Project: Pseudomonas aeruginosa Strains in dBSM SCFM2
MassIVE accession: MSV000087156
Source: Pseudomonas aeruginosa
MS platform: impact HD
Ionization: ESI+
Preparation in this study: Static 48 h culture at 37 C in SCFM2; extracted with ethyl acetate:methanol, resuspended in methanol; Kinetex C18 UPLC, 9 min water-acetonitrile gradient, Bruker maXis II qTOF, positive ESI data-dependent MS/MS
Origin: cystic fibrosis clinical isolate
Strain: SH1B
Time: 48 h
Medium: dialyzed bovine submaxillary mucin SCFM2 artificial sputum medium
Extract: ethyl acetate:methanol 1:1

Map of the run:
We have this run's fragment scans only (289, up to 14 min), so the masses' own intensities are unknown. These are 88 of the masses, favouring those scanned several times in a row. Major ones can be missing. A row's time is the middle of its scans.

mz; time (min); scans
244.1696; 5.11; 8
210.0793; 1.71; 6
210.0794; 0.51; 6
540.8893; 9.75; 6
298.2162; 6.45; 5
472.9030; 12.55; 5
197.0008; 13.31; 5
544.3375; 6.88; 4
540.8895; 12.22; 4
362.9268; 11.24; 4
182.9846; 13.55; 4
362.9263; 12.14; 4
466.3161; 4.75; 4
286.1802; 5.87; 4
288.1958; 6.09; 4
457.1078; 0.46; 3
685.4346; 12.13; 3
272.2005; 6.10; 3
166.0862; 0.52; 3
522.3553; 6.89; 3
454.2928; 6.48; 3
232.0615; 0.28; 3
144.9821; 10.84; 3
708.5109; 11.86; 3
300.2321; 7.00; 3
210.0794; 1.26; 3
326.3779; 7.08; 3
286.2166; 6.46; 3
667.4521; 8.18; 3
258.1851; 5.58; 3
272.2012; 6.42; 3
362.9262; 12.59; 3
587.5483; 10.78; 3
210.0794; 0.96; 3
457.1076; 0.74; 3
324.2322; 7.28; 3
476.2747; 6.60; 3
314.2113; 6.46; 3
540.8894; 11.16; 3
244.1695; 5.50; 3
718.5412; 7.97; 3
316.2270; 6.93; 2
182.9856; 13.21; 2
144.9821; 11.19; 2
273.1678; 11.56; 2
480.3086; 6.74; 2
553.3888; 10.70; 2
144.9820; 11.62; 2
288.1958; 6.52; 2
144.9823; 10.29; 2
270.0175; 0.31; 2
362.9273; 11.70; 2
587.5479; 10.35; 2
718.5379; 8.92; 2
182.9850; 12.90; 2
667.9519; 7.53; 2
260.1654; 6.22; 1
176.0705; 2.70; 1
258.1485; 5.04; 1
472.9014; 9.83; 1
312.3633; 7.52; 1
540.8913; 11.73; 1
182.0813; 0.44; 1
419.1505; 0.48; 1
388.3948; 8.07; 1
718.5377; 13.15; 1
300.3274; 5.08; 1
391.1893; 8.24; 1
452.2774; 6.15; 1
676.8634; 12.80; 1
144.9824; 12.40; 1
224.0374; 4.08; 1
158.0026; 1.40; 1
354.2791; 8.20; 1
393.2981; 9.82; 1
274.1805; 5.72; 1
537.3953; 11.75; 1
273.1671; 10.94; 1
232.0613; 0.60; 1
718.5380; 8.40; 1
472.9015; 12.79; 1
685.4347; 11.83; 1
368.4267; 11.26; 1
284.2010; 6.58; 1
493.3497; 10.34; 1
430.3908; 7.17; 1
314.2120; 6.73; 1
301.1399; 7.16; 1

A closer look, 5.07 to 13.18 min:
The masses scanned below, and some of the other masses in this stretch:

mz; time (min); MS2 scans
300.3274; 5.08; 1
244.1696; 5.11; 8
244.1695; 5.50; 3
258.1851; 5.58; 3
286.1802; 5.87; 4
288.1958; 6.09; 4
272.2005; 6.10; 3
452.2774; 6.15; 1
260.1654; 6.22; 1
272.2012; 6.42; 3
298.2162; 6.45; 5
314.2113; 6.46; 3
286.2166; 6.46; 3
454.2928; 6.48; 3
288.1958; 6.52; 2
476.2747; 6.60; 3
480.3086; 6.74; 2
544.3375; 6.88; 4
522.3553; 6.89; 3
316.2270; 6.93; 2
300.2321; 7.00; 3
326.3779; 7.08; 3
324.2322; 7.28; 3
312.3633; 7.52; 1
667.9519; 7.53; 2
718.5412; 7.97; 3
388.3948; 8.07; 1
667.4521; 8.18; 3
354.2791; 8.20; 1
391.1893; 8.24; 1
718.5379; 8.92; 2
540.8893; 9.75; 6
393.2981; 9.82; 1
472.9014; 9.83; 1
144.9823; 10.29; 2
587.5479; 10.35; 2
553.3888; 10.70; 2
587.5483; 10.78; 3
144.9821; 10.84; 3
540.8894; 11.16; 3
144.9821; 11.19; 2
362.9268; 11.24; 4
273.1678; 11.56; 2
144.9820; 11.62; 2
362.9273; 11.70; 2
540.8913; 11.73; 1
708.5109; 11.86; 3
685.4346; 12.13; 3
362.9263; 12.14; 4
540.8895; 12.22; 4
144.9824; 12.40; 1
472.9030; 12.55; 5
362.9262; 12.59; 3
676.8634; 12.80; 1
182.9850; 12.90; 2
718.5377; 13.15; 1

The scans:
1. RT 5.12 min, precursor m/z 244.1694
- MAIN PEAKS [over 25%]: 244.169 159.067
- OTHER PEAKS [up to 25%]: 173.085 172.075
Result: [M+H]+ of C16H21NO: HHQ, CCCCCCCc1cc(=O)c2ccccc2[nH]1. (p = 0.99). Likely class: Quinolines and derivatives.
Possible structures for C16H21NO [M+H]+ (probability): HHQ, CCCCCCCc1cc(=O)c2ccccc2[nH]1 (0.99); something else (0.01)
Assigned peaks: 244.169: C16H22NO+ (precursor); 172.075: C11H10NO+ (loss of C5H12); 159.067: C10H9NO+•

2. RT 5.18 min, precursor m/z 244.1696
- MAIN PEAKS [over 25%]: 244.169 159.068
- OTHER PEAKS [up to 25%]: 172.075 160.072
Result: C16H21NO, seen as [M+H]+. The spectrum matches HHQ, CCCCCCCc1cc(=O)c2ccccc2[nH]1 (MSI level 2). Class: Organoheterocyclic compounds / Quinolines and derivatives.
Assigned peaks: 244.169: C16H22NO+ (precursor); 172.075: C11H10NO+ (loss of C5H12); 159.068: C10H9NO+•

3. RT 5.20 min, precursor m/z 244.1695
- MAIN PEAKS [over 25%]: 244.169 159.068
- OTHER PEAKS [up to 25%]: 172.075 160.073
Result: [M+H]+ of C16H21NO: HHQ, CCCCCCCc1cc(=O)c2ccccc2[nH]1. (p = 1.00). Likely class: Quinolines and derivatives.
Possible structures for C16H21NO [M+H]+ (probability): HHQ, CCCCCCCc1cc(=O)c2ccccc2[nH]1 (1.00); something else (0.00)
Assigned peaks: 244.169: C16H22NO+ (precursor); 172.075: C11H10NO+ (loss of C5H12); 159.068: C10H9NO+•

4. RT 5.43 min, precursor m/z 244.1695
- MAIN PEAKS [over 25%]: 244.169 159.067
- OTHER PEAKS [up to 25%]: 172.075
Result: [M+H]+ of C16H21NO: HHQ, CCCCCCCc1cc(=O)c2ccccc2[nH]1. (p = 0.98). Likely class: Quinolines and derivatives.
Possible structures for C16H21NO [M+H]+ (probability): HHQ, CCCCCCCc1cc(=O)c2ccccc2[nH]1 (0.98); something else (0.02)
Assigned peaks: 244.169: C16H22NO+ (precursor); 172.075: C11H10NO+ (loss of C5H12); 159.067: C10H9NO+•

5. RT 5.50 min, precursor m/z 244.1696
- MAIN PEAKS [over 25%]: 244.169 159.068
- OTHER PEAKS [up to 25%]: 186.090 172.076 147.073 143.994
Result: Ion C16H22NO+, likely [M+H]+ of C16H21NO; structure open. (p = 0.97). Likely class: Quinolines and derivatives.
Possible structures for C16H21NO [M+H]+ (probability): HHQ, CCCCCCCc1cc(=O)c2ccccc2[nH]1 (0.33); 2-(5-methylhexyl)-1H-quinolin-4-one, CC(C)CCCCc1cc(=O)c2ccccc2[nH]1 (0.04); something else (0.63)
Assigned peaks: 244.169: C16H22NO+ (precursor); 172.076: C11H10NO+ (loss of C5H12); 159.068: C10H9NO+•

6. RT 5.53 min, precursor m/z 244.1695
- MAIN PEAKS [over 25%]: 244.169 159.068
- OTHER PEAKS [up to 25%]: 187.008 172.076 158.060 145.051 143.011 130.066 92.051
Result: [M+H]+ of C16H21NO: HHQ, CCCCCCCc1cc(=O)c2ccccc2[nH]1. (p = 0.97). Likely class: Quinolines and derivatives.
Possible structures for C16H21NO [M+H]+ (probability): HHQ, CCCCCCCc1cc(=O)c2ccccc2[nH]1 (0.97); something else (0.03)
Assigned peaks: 244.169: C16H22NO+ (precursor); 172.076: C11H10NO+ (loss of C5H12); 159.068: C10H9NO+•; 130.066: C9H8N+

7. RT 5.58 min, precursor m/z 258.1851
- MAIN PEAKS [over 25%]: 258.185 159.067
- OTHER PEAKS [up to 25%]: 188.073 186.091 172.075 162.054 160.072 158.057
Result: Ion formula probably C17H24NO+. The call may need more than this one scan. (p = 0.60).
Possible structures for C17H23NO [M+H]+ (probability): HMHQ, CCCCCCCc1[nH]c2ccccc2c(=O)c1C (0.33); 2-n-octyl-4-hydroxyquinoline, CCCCCCCCc1cc(=O)c2ccccc2[nH]1 (0.03); 2-(5-methylheptyl)-1H-quinolin-4-one, CCC(C)CCCCc1cc(=O)c2ccccc2[nH]1 (0.03); something else (0.61)
Assigned peaks: 258.185: C17H24NO+ (precursor); 186.091: C12H12NO+ (loss of C5H12); 172.075: C11H10NO+ (loss of C6H14); 159.067: C10H9NO+•

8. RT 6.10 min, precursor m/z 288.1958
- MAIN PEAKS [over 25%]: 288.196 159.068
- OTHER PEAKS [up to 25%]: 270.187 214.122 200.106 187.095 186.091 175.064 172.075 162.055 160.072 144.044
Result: The ion is C18H26NO2+. (p = 1.00). Likely class: Quinolines and derivatives.
Assigned peaks: 288.196: C18H26NO2+ (precursor); 214.122: C14H16NO+ (loss of C4H10O); 186.091: C12H12NO+; 172.075: C11H10NO+; 162.055: C9H8NO2+; 159.068: C10H9NO+•; 144.044: C9H6NO+

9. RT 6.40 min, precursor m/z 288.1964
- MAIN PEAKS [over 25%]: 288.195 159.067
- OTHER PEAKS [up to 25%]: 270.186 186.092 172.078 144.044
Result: The ion is C18H26NO2+. (p = 0.95). Likely class: Quinolines and derivatives.
Assigned peaks: 288.195: C18H26NO2+ (precursor); 270.186: C18H24NO+ (loss of H2O); 159.067: C10H9NO+•; 144.044: C9H6NO+

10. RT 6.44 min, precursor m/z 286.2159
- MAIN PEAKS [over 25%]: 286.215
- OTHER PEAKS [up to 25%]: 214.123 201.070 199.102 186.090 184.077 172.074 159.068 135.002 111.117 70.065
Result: Ion C19H28NO+, likely [M+H]+ of C19H27NO; structure open. (p = 0.90). Likely class: Quinolines and derivatives. A better scan would help confirm this.
Possible structures for C19H27NO [M+H]+ (probability): 2-Decyl-1H-quinolin-4-one, CCCCCCCCCCc1cc(=O)c2ccccc2[nH]1 (0.37); 2-(3,5,5-trimethylheptan-3-yl)-1H-quinolin-4-one, CCC(C)(C)CC(C)(CC)c1cc(=O)c2ccccc2[nH]1 (0.05); something else (0.58)
Assigned peaks: 286.215: C19H28NO+ (precursor); 214.123: C14H16NO+ (loss of C5H12); 186.090: C12H12NO+; 159.068: C10H9NO+•; 111.117: C8H15+; 70.065: C4H8N+

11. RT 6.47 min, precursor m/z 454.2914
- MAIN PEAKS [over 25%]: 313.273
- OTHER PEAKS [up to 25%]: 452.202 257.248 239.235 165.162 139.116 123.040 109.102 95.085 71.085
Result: Lipid: LPE 16:0 (C21H44NO7P, [M+H]+).
Assigned peaks: 313.273: C19H37O3+; 257.248: C16H33O2+; 109.102: C8H13+; 95.085: C7H11+

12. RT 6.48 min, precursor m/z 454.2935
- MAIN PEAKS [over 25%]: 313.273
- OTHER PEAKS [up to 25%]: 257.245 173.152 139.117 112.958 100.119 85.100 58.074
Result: lysophosphatidylethanolamine; LPE 16:0; C21H44NO7P; [M+H]+.
Assigned peaks: 313.273: C19H37O3+

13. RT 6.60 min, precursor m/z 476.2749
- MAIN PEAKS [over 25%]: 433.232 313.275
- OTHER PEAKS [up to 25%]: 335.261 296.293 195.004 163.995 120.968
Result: [M+Na]+ of LPE 16:0, C21H44NO7P; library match, given at the level the spectrum supports.
Assigned peaks: 433.232: C19H39NaO7P+ (loss of C2H5N); 120.968: C2H2O4P+

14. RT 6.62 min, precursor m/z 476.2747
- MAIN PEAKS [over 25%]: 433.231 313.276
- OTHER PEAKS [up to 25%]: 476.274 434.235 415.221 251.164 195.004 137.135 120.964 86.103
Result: C21H44NO7P, seen as [M+Na]+: LPE 16:0. Class: lysophosphatidylethanolamine.
Assigned peaks: 476.274: C21H44NNaO7P+ (precursor); 433.231: C19H39NaO7P+ (loss of C2H5N); 415.221: C19H37NaO6P+ (loss of C2H7NO)

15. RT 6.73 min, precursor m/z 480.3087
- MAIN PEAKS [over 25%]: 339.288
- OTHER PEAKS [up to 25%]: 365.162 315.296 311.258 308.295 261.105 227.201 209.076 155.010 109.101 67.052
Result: [M+H]+ of LPE 18:1, C23H46NO7P (rule-based lipid annotation).
Assigned peaks: 339.288: C21H39O3+; 311.258: C19H35O3+; 308.295: C20H38NO+; 155.010: C3H8O5P+; 109.101: C8H13+

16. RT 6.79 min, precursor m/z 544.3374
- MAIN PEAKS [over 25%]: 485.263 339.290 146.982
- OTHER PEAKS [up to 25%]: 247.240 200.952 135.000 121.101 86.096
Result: Ion C26H52NNaO7P+, likely [M+Na]+ of C26H52NO7P; structure open. (p = 0.97). Likely class: Glycerophospholipids.
Assigned peaks: 485.263: C23H43NaO7P+ (loss of C3H9N); 339.290: C21H39O3+; 146.982: C2H5NaO4P+; 121.101: C9H13+; 86.096: C5H12N+

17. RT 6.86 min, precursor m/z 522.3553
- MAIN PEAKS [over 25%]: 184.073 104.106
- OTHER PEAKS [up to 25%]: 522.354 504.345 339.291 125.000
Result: Comes out with scan 16, and the two masses fit one molecule, C26H52NO7P, as [M+Na]+ there and [M+H]+ here. [M+H]+ of LPC 18:1, C26H52NO7P (rule-based lipid annotation).
Assigned peaks: 522.354: C26H53NO7P+ (precursor); 184.073: C5H15NO4P+; 125.000: C2H6O4P+; 104.106: C5H14NO+

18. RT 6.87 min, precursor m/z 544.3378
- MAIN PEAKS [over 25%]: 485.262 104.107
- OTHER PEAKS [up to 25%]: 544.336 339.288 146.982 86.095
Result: Comes out with scan 17, and the two masses fit one molecule, C26H52NO7P, as [M+H]+ there and [M+Na]+ here. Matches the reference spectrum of LPC 18:1: C26H52NO7P, ion [M+Na]+.
Assigned peaks: 544.336: C26H52NNaO7P+ (precursor); 485.262: C23H43NaO7P+ (loss of C3H9N); 339.288: C19H40NaO3+; 146.982: C2H5NaO4P+; 104.107: C5H14NO+; 86.095: C5H12N+

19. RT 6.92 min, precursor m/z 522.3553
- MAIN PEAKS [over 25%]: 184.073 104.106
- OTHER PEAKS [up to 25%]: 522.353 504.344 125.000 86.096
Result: Appears at about the same time as scan 16, and the two masses fit one molecule, C26H52NO7P, as [M+Na]+ there and [M+H]+ here. [M+H]+ of LPC 18:1, C26H52NO7P (rule-based lipid annotation).
Assigned peaks: 522.353: C26H53NO7P+ (precursor); 184.073: C5H15NO4P+; 125.000: C2H6O4P+; 104.106: C5H14NO+; 86.096: C5H12N+

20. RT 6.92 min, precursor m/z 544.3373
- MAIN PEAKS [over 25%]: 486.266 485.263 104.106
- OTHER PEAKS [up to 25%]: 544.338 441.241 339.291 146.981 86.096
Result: Appears at about the same time as scan 17, and the two masses fit one molecule, C26H52NO7P, as [M+H]+ there and [M+Na]+ here. C26H52NO7P, [M+Na]+: LPC 18:1 or an isomer (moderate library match). Double-bond position and branching are not determined. Belongs to lysophosphatidylcholine.
Assigned peaks: 544.338: C26H52NNaO7P+ (precursor); 485.263: C23H43NaO7P+ (loss of C3H9N); 146.981: C2H5NaO4P+; 104.106: C5H14NO+; 86.096: C5H12N+

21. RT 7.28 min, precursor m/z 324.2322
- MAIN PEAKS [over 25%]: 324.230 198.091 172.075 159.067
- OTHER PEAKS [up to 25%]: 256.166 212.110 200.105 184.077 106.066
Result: The ion is C22H30NO+. Another ion of the same compound would help confirm this. (p = 0.91).
Assigned peaks: 324.230: C22H30NO+ (precursor); 198.091: C13H12NO+; 172.075: C11H10NO+; 159.067: C10H9NO+•; 106.066: C7H8N+

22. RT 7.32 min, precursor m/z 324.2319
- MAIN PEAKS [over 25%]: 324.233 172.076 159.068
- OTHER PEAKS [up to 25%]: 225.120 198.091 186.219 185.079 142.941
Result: The ion is C22H30NO+. (p = 1.00). Likely class: Quinolines and derivatives.
Assigned peaks: 324.233: C22H30NO+ (precursor); 198.091: C13H12NO+; 172.076: C11H10NO+; 159.068: C10H9NO+•

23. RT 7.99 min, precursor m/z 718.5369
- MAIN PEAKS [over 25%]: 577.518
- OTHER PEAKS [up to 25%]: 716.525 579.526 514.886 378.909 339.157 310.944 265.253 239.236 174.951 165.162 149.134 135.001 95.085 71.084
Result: Level 3: PE 34:1 | C39H76NO8P | [M+H]+.
Assigned peaks: 577.518: C37H69O4+; 239.236: C16H31O+; 95.085: C7H11+

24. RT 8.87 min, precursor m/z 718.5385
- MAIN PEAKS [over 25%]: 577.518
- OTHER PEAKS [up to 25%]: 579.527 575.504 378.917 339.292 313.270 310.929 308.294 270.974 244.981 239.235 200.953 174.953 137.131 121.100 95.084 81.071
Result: Level 3: PE 34:1 | C39H76NO8P | [M+H]+. Only the total of carbons and double bonds is known.
Assigned peaks: 577.518: C37H69O4+; 575.504: C37H67O4+; 308.294: C20H38NO+; 121.100: C9H13+

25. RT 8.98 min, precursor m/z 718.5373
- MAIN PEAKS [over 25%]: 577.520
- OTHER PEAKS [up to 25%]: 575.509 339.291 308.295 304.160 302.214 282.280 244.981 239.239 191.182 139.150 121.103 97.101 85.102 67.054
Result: Lipid: PE 34:1 (C39H76NO8P, [M+H]+).
Assigned peaks: 577.520: C37H69O4+; 308.295: C20H38NO+; 97.101: C7H13+; 85.102: C6H13+

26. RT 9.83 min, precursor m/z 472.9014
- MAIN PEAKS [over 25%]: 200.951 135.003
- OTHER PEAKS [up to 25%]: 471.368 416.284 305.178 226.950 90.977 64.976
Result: Reads as inorganic or metal-containing ion. (p = 0.80)

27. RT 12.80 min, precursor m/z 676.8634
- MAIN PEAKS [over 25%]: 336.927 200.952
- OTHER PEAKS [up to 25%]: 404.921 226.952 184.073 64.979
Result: Reads as inorganic or metal-containing ion. (p = 0.80)

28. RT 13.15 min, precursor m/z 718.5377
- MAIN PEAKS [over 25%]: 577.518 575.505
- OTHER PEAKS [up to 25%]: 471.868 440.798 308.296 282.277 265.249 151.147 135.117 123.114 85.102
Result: phosphatidylethanolamine; PE 34:1; C39H76NO8P; [M+H]+.
Assigned peaks: 577.518: C37H69O4+; 575.505: C37H67O4+; 151.147: C11H19+; 135.117: C10H15+

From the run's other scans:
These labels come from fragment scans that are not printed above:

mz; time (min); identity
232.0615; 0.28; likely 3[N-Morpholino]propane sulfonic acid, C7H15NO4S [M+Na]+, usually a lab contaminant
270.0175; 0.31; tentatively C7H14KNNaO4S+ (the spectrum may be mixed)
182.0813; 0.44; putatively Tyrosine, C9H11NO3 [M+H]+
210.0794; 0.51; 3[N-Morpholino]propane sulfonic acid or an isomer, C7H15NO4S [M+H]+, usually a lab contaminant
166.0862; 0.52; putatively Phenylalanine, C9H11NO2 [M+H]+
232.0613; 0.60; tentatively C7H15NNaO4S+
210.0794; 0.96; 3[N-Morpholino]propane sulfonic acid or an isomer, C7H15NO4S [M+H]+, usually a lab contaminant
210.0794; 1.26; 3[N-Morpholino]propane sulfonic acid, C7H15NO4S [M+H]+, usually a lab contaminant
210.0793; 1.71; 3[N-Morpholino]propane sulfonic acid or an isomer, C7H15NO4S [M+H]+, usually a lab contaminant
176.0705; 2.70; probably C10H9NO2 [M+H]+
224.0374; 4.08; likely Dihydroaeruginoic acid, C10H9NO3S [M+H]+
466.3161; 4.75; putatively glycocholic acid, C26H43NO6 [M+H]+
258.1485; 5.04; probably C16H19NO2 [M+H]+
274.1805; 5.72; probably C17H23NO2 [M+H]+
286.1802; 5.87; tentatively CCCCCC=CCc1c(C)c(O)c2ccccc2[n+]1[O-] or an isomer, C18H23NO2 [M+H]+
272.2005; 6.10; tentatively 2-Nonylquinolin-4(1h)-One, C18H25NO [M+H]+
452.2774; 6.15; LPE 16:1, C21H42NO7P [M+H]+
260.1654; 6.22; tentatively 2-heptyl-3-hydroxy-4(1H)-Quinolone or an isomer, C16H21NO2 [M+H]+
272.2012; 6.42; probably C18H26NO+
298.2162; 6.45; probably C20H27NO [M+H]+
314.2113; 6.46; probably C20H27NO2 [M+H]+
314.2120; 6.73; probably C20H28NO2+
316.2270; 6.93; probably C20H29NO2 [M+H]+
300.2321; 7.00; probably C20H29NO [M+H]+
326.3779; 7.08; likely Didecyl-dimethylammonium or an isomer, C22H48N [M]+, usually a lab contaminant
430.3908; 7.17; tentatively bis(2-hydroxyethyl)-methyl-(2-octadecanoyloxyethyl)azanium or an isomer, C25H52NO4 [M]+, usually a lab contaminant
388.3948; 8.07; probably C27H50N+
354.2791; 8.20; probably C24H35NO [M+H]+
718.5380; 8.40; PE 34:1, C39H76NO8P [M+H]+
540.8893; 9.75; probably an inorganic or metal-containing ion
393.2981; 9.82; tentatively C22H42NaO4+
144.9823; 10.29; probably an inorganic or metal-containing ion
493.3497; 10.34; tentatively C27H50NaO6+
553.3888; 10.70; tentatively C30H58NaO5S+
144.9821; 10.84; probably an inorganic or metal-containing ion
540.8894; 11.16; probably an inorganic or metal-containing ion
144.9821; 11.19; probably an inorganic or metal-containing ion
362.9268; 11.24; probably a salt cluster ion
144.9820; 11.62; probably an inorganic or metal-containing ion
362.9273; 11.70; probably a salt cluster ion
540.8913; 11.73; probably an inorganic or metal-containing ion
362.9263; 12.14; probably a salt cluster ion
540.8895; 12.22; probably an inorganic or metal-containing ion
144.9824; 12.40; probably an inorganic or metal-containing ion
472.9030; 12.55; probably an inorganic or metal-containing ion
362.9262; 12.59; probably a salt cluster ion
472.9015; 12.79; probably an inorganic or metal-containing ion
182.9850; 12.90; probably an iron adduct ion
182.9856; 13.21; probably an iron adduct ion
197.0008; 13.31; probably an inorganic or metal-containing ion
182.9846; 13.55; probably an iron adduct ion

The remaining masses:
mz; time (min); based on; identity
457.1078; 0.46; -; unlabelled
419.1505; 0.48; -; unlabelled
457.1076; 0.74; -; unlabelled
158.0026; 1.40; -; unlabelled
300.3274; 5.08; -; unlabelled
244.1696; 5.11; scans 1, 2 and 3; HHQ, C16H21NO [M+H]+
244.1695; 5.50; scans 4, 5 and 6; HHQ, C16H21NO [M+H]+
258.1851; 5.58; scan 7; tentatively C17H24NO+
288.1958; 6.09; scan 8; C18H26NO2+
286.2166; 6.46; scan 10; probably C19H27NO [M+H]+
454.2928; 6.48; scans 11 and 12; LPE 16:0, C21H44NO7P [M+H]+
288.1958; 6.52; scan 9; C18H26NO2+
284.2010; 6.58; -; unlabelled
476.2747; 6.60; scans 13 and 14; putatively LPE 16:0, C21H44NO7P [M+Na]+
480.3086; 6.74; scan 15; LPE 18:1, C23H46NO7P [M+H]+
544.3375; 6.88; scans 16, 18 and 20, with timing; probably [M+Na]+ of the molecule that gives 522.3553 (LPC 18:1)
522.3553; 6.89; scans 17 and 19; LPC 18:1, C26H52NO7P [M+H]+
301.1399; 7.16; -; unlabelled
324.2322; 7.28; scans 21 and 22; probably C22H30NO+
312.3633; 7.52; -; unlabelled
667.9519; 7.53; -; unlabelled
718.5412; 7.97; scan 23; PE 34:1, C39H76NO8P [M+H]+
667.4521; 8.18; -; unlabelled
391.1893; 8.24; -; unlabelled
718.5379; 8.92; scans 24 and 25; PE 34:1, C39H76NO8P [M+H]+
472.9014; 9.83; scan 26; probably an inorganic or metal-containing ion
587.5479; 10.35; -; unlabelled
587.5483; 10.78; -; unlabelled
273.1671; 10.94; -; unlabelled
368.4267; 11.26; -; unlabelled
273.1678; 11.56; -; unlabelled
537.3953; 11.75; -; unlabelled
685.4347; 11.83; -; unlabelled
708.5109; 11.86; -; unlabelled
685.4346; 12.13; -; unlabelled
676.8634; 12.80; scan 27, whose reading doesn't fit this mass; unlabelled
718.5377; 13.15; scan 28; PE 34:1, C39H76NO8P [M+H]+

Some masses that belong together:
- At 6.89 min, 2 masses probably come from one molecule, LPC 18:1 (C26H52NO7P): 522.3553 [M+H]+ and 544.3375 [M+Na]+.